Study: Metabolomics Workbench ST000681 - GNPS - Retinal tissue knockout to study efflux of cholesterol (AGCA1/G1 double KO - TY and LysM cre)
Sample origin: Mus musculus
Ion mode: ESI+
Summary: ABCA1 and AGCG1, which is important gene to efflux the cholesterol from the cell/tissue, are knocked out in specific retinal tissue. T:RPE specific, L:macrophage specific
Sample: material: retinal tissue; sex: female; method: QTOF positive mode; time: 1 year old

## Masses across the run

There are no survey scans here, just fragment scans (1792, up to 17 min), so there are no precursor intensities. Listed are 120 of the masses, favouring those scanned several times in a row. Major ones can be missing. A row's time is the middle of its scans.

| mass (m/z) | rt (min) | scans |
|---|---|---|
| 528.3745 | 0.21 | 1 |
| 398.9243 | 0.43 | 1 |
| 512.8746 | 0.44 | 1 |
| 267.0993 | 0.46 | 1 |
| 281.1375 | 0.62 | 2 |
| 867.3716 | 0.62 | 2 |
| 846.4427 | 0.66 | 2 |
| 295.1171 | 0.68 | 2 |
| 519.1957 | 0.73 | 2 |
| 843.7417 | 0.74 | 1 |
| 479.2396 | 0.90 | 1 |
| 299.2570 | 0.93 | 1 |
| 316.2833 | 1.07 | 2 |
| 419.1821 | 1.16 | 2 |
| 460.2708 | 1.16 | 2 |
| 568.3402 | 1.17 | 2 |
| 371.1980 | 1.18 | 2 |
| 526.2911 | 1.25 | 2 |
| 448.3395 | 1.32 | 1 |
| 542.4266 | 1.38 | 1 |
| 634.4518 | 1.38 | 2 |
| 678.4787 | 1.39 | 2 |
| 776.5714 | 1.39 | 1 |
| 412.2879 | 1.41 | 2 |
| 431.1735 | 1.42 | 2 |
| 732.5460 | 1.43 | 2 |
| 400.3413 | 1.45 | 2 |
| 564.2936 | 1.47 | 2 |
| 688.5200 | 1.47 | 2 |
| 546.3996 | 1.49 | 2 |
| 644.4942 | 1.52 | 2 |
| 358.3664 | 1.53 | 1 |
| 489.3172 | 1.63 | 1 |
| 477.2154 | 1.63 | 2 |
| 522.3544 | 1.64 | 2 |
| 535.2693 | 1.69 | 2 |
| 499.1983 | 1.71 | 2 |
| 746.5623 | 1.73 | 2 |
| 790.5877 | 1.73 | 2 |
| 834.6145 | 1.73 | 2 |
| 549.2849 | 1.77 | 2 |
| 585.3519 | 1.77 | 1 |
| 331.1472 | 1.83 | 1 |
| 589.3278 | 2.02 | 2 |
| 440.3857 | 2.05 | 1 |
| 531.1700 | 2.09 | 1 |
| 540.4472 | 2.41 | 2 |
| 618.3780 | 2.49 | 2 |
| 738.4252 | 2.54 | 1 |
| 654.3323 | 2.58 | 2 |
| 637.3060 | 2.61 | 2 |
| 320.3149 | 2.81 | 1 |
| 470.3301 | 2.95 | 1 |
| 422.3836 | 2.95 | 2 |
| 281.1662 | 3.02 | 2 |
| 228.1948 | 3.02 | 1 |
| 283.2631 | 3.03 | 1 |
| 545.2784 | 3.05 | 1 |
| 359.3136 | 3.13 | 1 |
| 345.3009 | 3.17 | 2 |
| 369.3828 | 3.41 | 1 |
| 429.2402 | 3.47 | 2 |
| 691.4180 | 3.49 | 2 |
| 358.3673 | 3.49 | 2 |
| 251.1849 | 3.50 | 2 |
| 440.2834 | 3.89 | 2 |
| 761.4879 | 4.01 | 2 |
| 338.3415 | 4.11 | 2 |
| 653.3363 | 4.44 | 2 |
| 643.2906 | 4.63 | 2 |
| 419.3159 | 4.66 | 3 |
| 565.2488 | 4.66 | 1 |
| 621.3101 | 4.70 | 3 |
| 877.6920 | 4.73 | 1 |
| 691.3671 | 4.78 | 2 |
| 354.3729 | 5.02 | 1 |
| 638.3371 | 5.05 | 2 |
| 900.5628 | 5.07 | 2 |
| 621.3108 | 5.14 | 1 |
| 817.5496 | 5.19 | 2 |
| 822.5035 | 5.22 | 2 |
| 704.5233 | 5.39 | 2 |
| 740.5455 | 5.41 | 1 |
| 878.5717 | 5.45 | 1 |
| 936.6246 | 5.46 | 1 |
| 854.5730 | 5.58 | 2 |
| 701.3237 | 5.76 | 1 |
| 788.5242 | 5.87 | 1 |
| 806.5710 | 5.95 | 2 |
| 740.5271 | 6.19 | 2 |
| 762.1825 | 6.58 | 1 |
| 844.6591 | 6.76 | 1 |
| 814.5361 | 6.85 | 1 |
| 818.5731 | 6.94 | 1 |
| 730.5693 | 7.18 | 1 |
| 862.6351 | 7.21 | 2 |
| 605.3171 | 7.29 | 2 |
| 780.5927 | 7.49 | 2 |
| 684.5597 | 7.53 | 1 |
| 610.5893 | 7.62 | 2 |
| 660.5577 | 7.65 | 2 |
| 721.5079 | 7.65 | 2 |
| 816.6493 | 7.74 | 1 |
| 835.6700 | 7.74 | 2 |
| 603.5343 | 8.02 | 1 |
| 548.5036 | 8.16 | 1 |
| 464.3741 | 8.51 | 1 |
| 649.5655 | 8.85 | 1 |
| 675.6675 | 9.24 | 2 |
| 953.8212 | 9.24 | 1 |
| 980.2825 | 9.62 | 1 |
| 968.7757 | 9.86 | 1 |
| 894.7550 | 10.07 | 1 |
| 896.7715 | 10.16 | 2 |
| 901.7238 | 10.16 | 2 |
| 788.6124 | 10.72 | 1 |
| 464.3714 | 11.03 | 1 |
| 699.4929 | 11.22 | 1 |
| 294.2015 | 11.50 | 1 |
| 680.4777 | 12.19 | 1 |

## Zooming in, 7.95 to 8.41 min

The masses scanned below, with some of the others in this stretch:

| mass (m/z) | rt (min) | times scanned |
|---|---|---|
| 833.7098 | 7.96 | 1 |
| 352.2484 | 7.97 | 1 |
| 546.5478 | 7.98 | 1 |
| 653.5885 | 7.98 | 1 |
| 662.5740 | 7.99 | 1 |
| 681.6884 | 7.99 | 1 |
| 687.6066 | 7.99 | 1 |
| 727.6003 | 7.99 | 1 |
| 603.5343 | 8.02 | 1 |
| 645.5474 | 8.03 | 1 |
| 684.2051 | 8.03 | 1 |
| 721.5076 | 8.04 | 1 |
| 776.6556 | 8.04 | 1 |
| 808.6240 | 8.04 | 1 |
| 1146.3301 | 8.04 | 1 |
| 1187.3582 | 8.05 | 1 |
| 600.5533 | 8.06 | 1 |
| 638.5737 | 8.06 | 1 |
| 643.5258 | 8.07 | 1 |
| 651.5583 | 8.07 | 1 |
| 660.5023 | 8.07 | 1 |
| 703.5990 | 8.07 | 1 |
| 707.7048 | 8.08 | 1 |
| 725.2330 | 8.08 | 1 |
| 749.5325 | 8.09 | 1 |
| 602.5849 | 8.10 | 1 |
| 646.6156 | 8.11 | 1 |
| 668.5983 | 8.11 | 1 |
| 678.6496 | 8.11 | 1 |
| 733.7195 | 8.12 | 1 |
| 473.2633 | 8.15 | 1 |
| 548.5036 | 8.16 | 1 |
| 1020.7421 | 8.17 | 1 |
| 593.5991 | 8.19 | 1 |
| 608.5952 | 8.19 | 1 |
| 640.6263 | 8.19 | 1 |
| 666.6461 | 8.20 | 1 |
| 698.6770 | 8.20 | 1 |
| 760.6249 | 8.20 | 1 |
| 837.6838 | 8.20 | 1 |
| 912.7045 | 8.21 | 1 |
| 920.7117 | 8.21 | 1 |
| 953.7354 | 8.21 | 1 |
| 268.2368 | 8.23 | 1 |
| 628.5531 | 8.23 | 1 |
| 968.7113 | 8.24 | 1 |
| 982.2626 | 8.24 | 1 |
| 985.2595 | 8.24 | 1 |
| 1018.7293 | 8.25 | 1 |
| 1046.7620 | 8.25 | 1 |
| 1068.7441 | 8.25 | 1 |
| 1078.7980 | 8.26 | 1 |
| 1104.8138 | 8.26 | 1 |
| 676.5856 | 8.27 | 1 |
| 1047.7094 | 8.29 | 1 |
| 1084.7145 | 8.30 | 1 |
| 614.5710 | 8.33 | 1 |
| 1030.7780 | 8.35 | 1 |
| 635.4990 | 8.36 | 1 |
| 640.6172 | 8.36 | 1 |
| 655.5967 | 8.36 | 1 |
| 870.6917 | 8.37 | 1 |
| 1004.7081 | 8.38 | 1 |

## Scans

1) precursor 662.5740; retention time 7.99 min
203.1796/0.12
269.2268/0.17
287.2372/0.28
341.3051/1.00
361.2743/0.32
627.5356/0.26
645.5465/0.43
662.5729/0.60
The fragments point to diacylglycerol: DG 18:0_20:4, C41H72O5, [M+NH4]+. Chain lengths come from the fragments; sn-positions and double-bond positions are open.
Annotated peaks:
203.1796 C15H23+
269.2268 C20H29+
287.2372 C20H31O+
341.3051 C21H41O3+
361.2743 C23H37O3+
627.5356 C41H71O4+
645.5465 C41H73O5+
662.5729 C41H76NO5+ precursor

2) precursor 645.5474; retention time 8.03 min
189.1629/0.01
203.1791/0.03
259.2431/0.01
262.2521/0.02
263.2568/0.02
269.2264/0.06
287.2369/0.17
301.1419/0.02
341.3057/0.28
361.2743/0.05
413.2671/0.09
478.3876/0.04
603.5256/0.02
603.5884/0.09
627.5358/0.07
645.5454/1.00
Appears at about the same time as scan 1, and together they fit one molecule, C41H72O5, as [M+NH4]+ there and [M+H]+ here. That would make the ion C41H73O5+.
Annotated peaks:
189.1629 C14H21+
203.1791 C15H23+
259.2431 C19H31+
269.2264 C20H29+
287.2369 C20H31O+
341.3057 C21H41O3+
361.2743 C23H37O3+
627.5358 C41H71O4+
645.5454 C41H73O5+ precursor

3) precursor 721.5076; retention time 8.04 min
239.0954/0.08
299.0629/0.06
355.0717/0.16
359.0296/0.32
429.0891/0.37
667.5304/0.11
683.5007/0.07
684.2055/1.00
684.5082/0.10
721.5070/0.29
Likely siloxane background ion. (p = 0.95)

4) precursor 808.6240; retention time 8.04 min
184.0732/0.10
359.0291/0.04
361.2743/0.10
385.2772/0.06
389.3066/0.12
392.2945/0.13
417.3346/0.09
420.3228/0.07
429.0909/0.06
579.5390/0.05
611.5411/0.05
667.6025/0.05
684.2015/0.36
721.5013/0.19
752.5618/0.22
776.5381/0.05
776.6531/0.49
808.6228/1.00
Best ion formula, uncertain: C47H87NO7P+.

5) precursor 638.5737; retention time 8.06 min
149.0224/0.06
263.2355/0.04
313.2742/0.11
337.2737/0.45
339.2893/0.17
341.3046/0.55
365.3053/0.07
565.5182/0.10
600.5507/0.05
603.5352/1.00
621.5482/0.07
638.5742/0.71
Lipid: DG 36:2 (C39H72O5, [M+NH4]+).
Annotated peaks:
149.0224 C8H5O3+
263.2355 C18H31O+
313.2742 C19H37O3+
337.2737 C21H37O3+
339.2893 C21H39O3+
341.3046 C21H41O3+
365.3053 C23H41O3+
565.5182 C36H69O4+
603.5352 C39H71O4+
621.5482 C39H73O5+
638.5742 C39H76NO5+ precursor

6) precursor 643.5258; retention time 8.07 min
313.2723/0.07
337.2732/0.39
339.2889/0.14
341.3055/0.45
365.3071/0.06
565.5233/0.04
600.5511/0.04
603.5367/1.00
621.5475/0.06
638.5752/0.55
Comes out with scan 5, and the two masses fit one molecule, C39H72O5, as [M+NH4]+ there and [M+Na]+ here. So this ion is probably C39H72NaO5+.
Annotated peaks:
313.2723 C19H37O3+
341.3055 C21H41O3+
365.3071 C23H41O3+
603.5367 C39H71O4+

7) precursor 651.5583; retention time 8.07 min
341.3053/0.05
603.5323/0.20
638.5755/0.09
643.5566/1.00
Likely inorganic or metal-containing ion. (p = 0.65)

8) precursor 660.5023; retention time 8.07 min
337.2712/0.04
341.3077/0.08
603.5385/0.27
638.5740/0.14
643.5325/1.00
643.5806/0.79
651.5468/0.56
Likely inorganic or metal-containing ion. (p = 0.65)

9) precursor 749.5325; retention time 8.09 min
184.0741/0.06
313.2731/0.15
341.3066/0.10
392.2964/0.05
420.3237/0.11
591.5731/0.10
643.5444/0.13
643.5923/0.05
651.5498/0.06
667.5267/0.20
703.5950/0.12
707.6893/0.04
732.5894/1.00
Best ion formula, uncertain: C40H78O10P+. Much of the strong signal is not assigned to this ion.

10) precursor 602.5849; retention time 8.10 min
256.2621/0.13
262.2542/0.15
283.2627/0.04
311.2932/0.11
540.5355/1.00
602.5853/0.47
Best ion formula, uncertain: C40H76NO2+. Much of the strong signal is not assigned to this ion.

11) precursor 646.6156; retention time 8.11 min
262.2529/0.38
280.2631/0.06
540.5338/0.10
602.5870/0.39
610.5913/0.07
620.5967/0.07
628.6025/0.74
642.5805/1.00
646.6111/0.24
Ion formula C42H80NO3+; adduct and structure open. (p = 1.00).
Annotated peaks:
262.2529 C18H32N+
280.2631 C18H34NO+
540.5338 C34H70NO3+
602.5870 C40H76NO2+
610.5913 C42H76NO+
620.5967 C40H78NO3+
628.6025 C42H78NO2+
646.6111 C42H80NO3+ precursor

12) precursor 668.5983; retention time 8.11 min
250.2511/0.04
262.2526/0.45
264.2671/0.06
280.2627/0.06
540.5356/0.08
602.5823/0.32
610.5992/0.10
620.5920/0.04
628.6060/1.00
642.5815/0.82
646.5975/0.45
A weak lead: Cer 42:3;O2, C42H79NO3, [M+Na]+. This ion alone may not settle the call. (p = 0.56).
Annotated peaks:
250.2511 C15H33NNa+
262.2526 C18H32N+
540.5356 C34H70NO3+
602.5823 C38H77NNaO2+
628.6060 C42H78NO2+

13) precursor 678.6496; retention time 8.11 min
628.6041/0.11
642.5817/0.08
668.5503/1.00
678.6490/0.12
Likely inorganic or metal-containing ion. (p = 0.80)

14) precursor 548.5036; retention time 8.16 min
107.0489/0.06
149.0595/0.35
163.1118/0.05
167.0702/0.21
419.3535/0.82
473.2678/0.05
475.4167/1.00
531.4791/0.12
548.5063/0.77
[M+NH4]+ of C35H62O3; probably Irganox 1076, CCCCCCCCCCCCCCCCCCOC(=O)CCc1cc(C(C)(C)C)c(O)c(C(C)(C)C)c1 or a near isomer. (p = 0.77).
Annotated peaks:
107.0489 C7H7O+
149.0595 C9H9O2+
163.1118 C11H15O+
167.0702 C9H11O3+
419.3535 C27H47O3+
475.4167 C31H55O3+
531.4791 C35H63O3+
548.5063 C35H66NO3+ precursor

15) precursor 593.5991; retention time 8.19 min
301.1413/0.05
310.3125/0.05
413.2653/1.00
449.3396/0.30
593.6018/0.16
Best ion formula, uncertain: C38H77N2O2+. Much of the strong signal is not assigned to this ion.

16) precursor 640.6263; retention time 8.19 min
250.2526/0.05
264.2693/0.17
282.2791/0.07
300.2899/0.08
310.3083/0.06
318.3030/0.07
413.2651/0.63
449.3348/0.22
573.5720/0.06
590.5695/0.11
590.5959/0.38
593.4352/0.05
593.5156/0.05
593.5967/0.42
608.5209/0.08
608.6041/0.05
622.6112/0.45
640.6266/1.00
Best ion formula, uncertain: C40H82NO4+.

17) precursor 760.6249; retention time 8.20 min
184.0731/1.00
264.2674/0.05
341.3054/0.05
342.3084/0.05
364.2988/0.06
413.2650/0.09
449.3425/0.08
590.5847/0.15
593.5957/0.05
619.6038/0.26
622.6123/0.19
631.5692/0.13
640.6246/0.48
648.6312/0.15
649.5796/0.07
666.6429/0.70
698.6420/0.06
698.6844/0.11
Best ion formula, uncertain: C43H87NO7P+. (p = 0.75). Likely class: Glycerophospholipids.
Annotated peaks:
184.0731 C5H15NO4P+
264.2674 C18H34N+
341.3054 C21H41O3+
413.2650 C19H42O7P+
590.5847 C39H76NO2+
619.6038 C41H79O3+
622.6123 C40H80NO3+
631.5692 C41H75O4+
640.6246 C40H82NO4+
648.6312 C42H82NO3+
666.6429 C42H84NO4+

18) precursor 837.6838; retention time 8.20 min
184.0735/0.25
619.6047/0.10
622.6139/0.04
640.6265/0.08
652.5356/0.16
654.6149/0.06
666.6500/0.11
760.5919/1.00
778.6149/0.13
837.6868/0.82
Best ion formula, uncertain: C47H95N2NaO6P+.

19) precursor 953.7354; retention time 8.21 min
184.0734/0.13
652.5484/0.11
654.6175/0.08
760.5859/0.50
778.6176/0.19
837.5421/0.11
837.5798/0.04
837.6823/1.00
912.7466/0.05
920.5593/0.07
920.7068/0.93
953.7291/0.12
Best ion formula, uncertain: C54H102N2O9P+.

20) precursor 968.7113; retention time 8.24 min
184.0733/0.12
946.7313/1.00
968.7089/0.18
Best ion formula, uncertain: C58H99NO8P+. A better scan would help confirm this. Much of the strong signal is not assigned to this ion.

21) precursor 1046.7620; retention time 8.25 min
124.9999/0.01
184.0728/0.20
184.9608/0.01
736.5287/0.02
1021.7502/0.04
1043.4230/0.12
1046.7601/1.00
Likely formula C64H104NO8P ([M+H]+, ion C64H105NO8P+). (p = 0.78).
Annotated peaks:
124.9999 C2H6O4P+
184.0728 C5H15NO4P+
1021.7502 C62H104NO8P+•
1046.7601 C64H105NO8P+ precursor

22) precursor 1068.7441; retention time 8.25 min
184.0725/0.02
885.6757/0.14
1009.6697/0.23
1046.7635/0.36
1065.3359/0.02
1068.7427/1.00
Appears at about the same time as scan 21, and the two masses fit one molecule, C64H104NO8P, as [M+H]+ there and [M+Na]+ here. The ion is then C64H104NNaO8P+.

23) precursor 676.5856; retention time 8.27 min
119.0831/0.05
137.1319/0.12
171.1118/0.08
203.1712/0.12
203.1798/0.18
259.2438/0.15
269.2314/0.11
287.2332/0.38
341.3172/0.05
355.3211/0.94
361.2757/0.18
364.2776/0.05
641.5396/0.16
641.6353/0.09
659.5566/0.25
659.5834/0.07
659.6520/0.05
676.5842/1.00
Losses from the precursor: NH3 to 659.5566. Fragments with one fitting formula: 137.1319 C10H17+. No formula scored well. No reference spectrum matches.

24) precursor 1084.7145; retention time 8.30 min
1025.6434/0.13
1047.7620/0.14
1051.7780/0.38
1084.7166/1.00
Appears at about the same time as scan 21, and together they fit one molecule, C64H104NO8P, as [M+H]+ there and [M+K]+ here. That would make the ion C64H104KNO8P+.

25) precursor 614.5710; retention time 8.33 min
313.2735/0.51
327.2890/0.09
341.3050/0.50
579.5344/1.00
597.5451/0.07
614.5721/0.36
The fragments point to diacylglycerol: DG 16:0_18:0, C37H72O5, [M+NH4]+.
Annotated peaks:
313.2735 C19H37O3+
327.2890 C20H39O3+
341.3050 C21H41O3+
579.5344 C37H71O4+
597.5451 C37H73O5+
614.5721 C37H76NO5+ precursor

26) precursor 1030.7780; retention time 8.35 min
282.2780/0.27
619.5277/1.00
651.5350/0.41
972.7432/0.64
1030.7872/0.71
Best ion formula, uncertain: C61H109NO9P+. (p = 0.54).
Annotated peaks:
282.2780 C18H36NO+
619.5277 C39H71O5+
972.7432 C58H103NO8P+
1030.7872 C61H109NO9P+ precursor

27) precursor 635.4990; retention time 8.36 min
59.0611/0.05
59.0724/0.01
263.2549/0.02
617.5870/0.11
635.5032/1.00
Comes out with scan 25, and the two masses fit one molecule, C37H72O5, as [M+NH4]+ there and [M+K]+ here. So this ion is probably C37H72KO5+.

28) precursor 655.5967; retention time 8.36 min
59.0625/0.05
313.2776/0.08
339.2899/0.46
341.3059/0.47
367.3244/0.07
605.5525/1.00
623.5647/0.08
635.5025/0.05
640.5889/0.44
Best ion formula, uncertain: C39H79N2O5+. This ion alone may not settle the call.

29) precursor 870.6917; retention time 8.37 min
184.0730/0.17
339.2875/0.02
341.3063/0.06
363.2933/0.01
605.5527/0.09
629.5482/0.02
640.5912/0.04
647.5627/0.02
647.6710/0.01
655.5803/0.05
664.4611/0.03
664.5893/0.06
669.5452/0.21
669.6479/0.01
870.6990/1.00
PC 42:2, C50H96NO8P, [M+H]+; phosphatidylcholine by its class-specific fragments.
Annotated peaks:
184.0730 C5H15NO4P+
339.2875 C21H39O3+
341.3063 C21H41O3+
605.5527 C39H73O4+
629.5482 C41H73O4+
647.5627 C41H75O5+
647.6710 C44H87O2+
655.5803 C40H80O4P+
664.5893 C41H78NO5+
669.5452 C36H78O8P+
870.6990 C50H97NO8P+ precursor

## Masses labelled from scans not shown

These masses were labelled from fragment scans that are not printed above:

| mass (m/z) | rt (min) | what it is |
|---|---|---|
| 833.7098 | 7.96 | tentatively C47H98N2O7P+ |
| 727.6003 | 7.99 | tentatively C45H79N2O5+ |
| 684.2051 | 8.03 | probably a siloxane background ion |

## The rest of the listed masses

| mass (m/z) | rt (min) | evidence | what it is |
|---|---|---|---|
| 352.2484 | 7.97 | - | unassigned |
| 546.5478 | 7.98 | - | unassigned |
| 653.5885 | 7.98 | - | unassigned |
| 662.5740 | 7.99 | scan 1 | DG 18:0_20:4, C41H72O5 [M+NH4]+ |
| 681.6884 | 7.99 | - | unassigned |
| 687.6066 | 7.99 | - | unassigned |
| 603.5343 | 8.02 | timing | probably [M+H-H2O]+ of the molecule that gives 638.5737 (DG 36:2) |
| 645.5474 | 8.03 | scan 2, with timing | probably [M+H]+ of the molecule that gives 662.5740 (DG 18:0_20:4) |
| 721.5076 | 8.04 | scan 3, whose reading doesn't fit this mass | unassigned |
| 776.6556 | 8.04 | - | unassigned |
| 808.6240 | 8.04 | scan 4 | tentatively C47H87NO7P+ |
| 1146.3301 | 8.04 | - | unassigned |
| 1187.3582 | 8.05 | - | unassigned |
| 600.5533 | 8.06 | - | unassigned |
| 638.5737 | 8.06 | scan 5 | DG 36:2, C39H72O5 [M+NH4]+ |
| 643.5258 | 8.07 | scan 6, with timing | probably [M+Na]+ of the molecule that gives 638.5737 (DG 36:2) |
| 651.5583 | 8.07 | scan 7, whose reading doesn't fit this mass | unassigned |
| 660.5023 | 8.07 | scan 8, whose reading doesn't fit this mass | unassigned |
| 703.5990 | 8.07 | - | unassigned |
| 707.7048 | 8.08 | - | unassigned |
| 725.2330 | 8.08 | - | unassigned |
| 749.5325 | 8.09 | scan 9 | tentatively C40H78O10P+ (the spectrum may be mixed) |
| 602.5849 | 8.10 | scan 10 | tentatively C40H76NO2+ (the spectrum may be mixed) |
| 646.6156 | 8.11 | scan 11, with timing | probably [M+H]+ of the molecule that gives 668.5983 (tentatively Cer 42:3;O2) |
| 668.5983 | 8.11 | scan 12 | tentatively Cer 42:3;O2, C42H79NO3 [M+Na]+ |
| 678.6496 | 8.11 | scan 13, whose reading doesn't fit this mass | unassigned |
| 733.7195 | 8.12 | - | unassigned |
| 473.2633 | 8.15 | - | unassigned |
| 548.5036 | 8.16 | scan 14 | likely Irganox 1076 or an isomer, C35H62O3 [M+NH4]+, usually a lab contaminant |
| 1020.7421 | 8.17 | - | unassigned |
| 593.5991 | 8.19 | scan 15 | tentatively C38H77N2O2+ (the spectrum may be mixed) |
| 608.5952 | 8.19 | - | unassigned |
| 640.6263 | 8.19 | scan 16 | tentatively C40H82NO4+ |
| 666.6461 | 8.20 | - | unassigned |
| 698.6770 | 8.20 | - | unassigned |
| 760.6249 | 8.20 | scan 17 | tentatively C43H87NO7P+ |
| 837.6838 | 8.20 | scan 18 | tentatively C47H95N2NaO6P+ |
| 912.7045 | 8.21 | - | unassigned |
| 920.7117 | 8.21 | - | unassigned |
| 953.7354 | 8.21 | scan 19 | tentatively C54H102N2O9P+ |
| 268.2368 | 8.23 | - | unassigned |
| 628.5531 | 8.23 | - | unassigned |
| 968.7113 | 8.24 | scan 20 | tentatively C58H99NO8P+ (the spectrum may be mixed) |
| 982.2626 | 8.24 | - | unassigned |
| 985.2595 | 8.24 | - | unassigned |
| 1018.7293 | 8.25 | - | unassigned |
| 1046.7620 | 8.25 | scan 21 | probably C64H104NO8P [M+H]+ |
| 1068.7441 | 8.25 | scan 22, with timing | probably [M+Na]+ of the molecule that gives 1046.7620 (C64H104NO8P) |
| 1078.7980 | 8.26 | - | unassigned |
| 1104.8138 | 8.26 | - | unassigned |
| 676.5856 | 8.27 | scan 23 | unassigned |
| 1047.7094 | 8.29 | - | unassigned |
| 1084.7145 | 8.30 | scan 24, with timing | probably [M+K]+ of the molecule that gives 1046.7620 (C64H104NO8P) |
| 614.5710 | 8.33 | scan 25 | DG 16:0_18:0, C37H72O5 [M+NH4]+ |
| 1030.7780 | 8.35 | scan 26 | tentatively C61H109NO9P+ |
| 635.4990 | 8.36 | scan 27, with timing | probably [M+K]+ of the molecule that gives 614.5710 (DG 16:0_18:0) |
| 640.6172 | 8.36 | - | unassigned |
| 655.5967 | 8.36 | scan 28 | tentatively C39H79N2O5+ |
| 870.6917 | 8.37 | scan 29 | PC 42:2, C50H96NO8P [M+H]+ |
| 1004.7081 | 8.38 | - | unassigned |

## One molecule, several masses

- At 7.99 min, 2 masses probably come from one molecule, DG 18:0_20:4 (C41H72O5): 662.5740 [M+NH4]+ and 645.5474 [M+H]+.
- At 8.06 min, 3 masses probably come from one molecule, DG 36:2 (C39H72O5): 638.5737 [M+NH4]+, 643.5258 [M+Na]+ and 603.5343 [M+H-H2O]+.
- At 8.11 min, 2 masses probably come from one molecule, tentatively Cer 42:3;O2 (C42H79NO3): 668.5983 [M+Na]+ and 646.6156 [M+H]+.
- At 8.25 min, 3 masses probably come from one molecule, C64H104NO8P: 1046.7620 [M+H]+, 1068.7441 [M+Na]+ and 1084.7145 [M+K]+.
- At 8.33 min, 2 masses probably come from one molecule, DG 16:0_18:0 (C37H72O5): 614.5710 [M+NH4]+ and 635.4990 [M+K]+.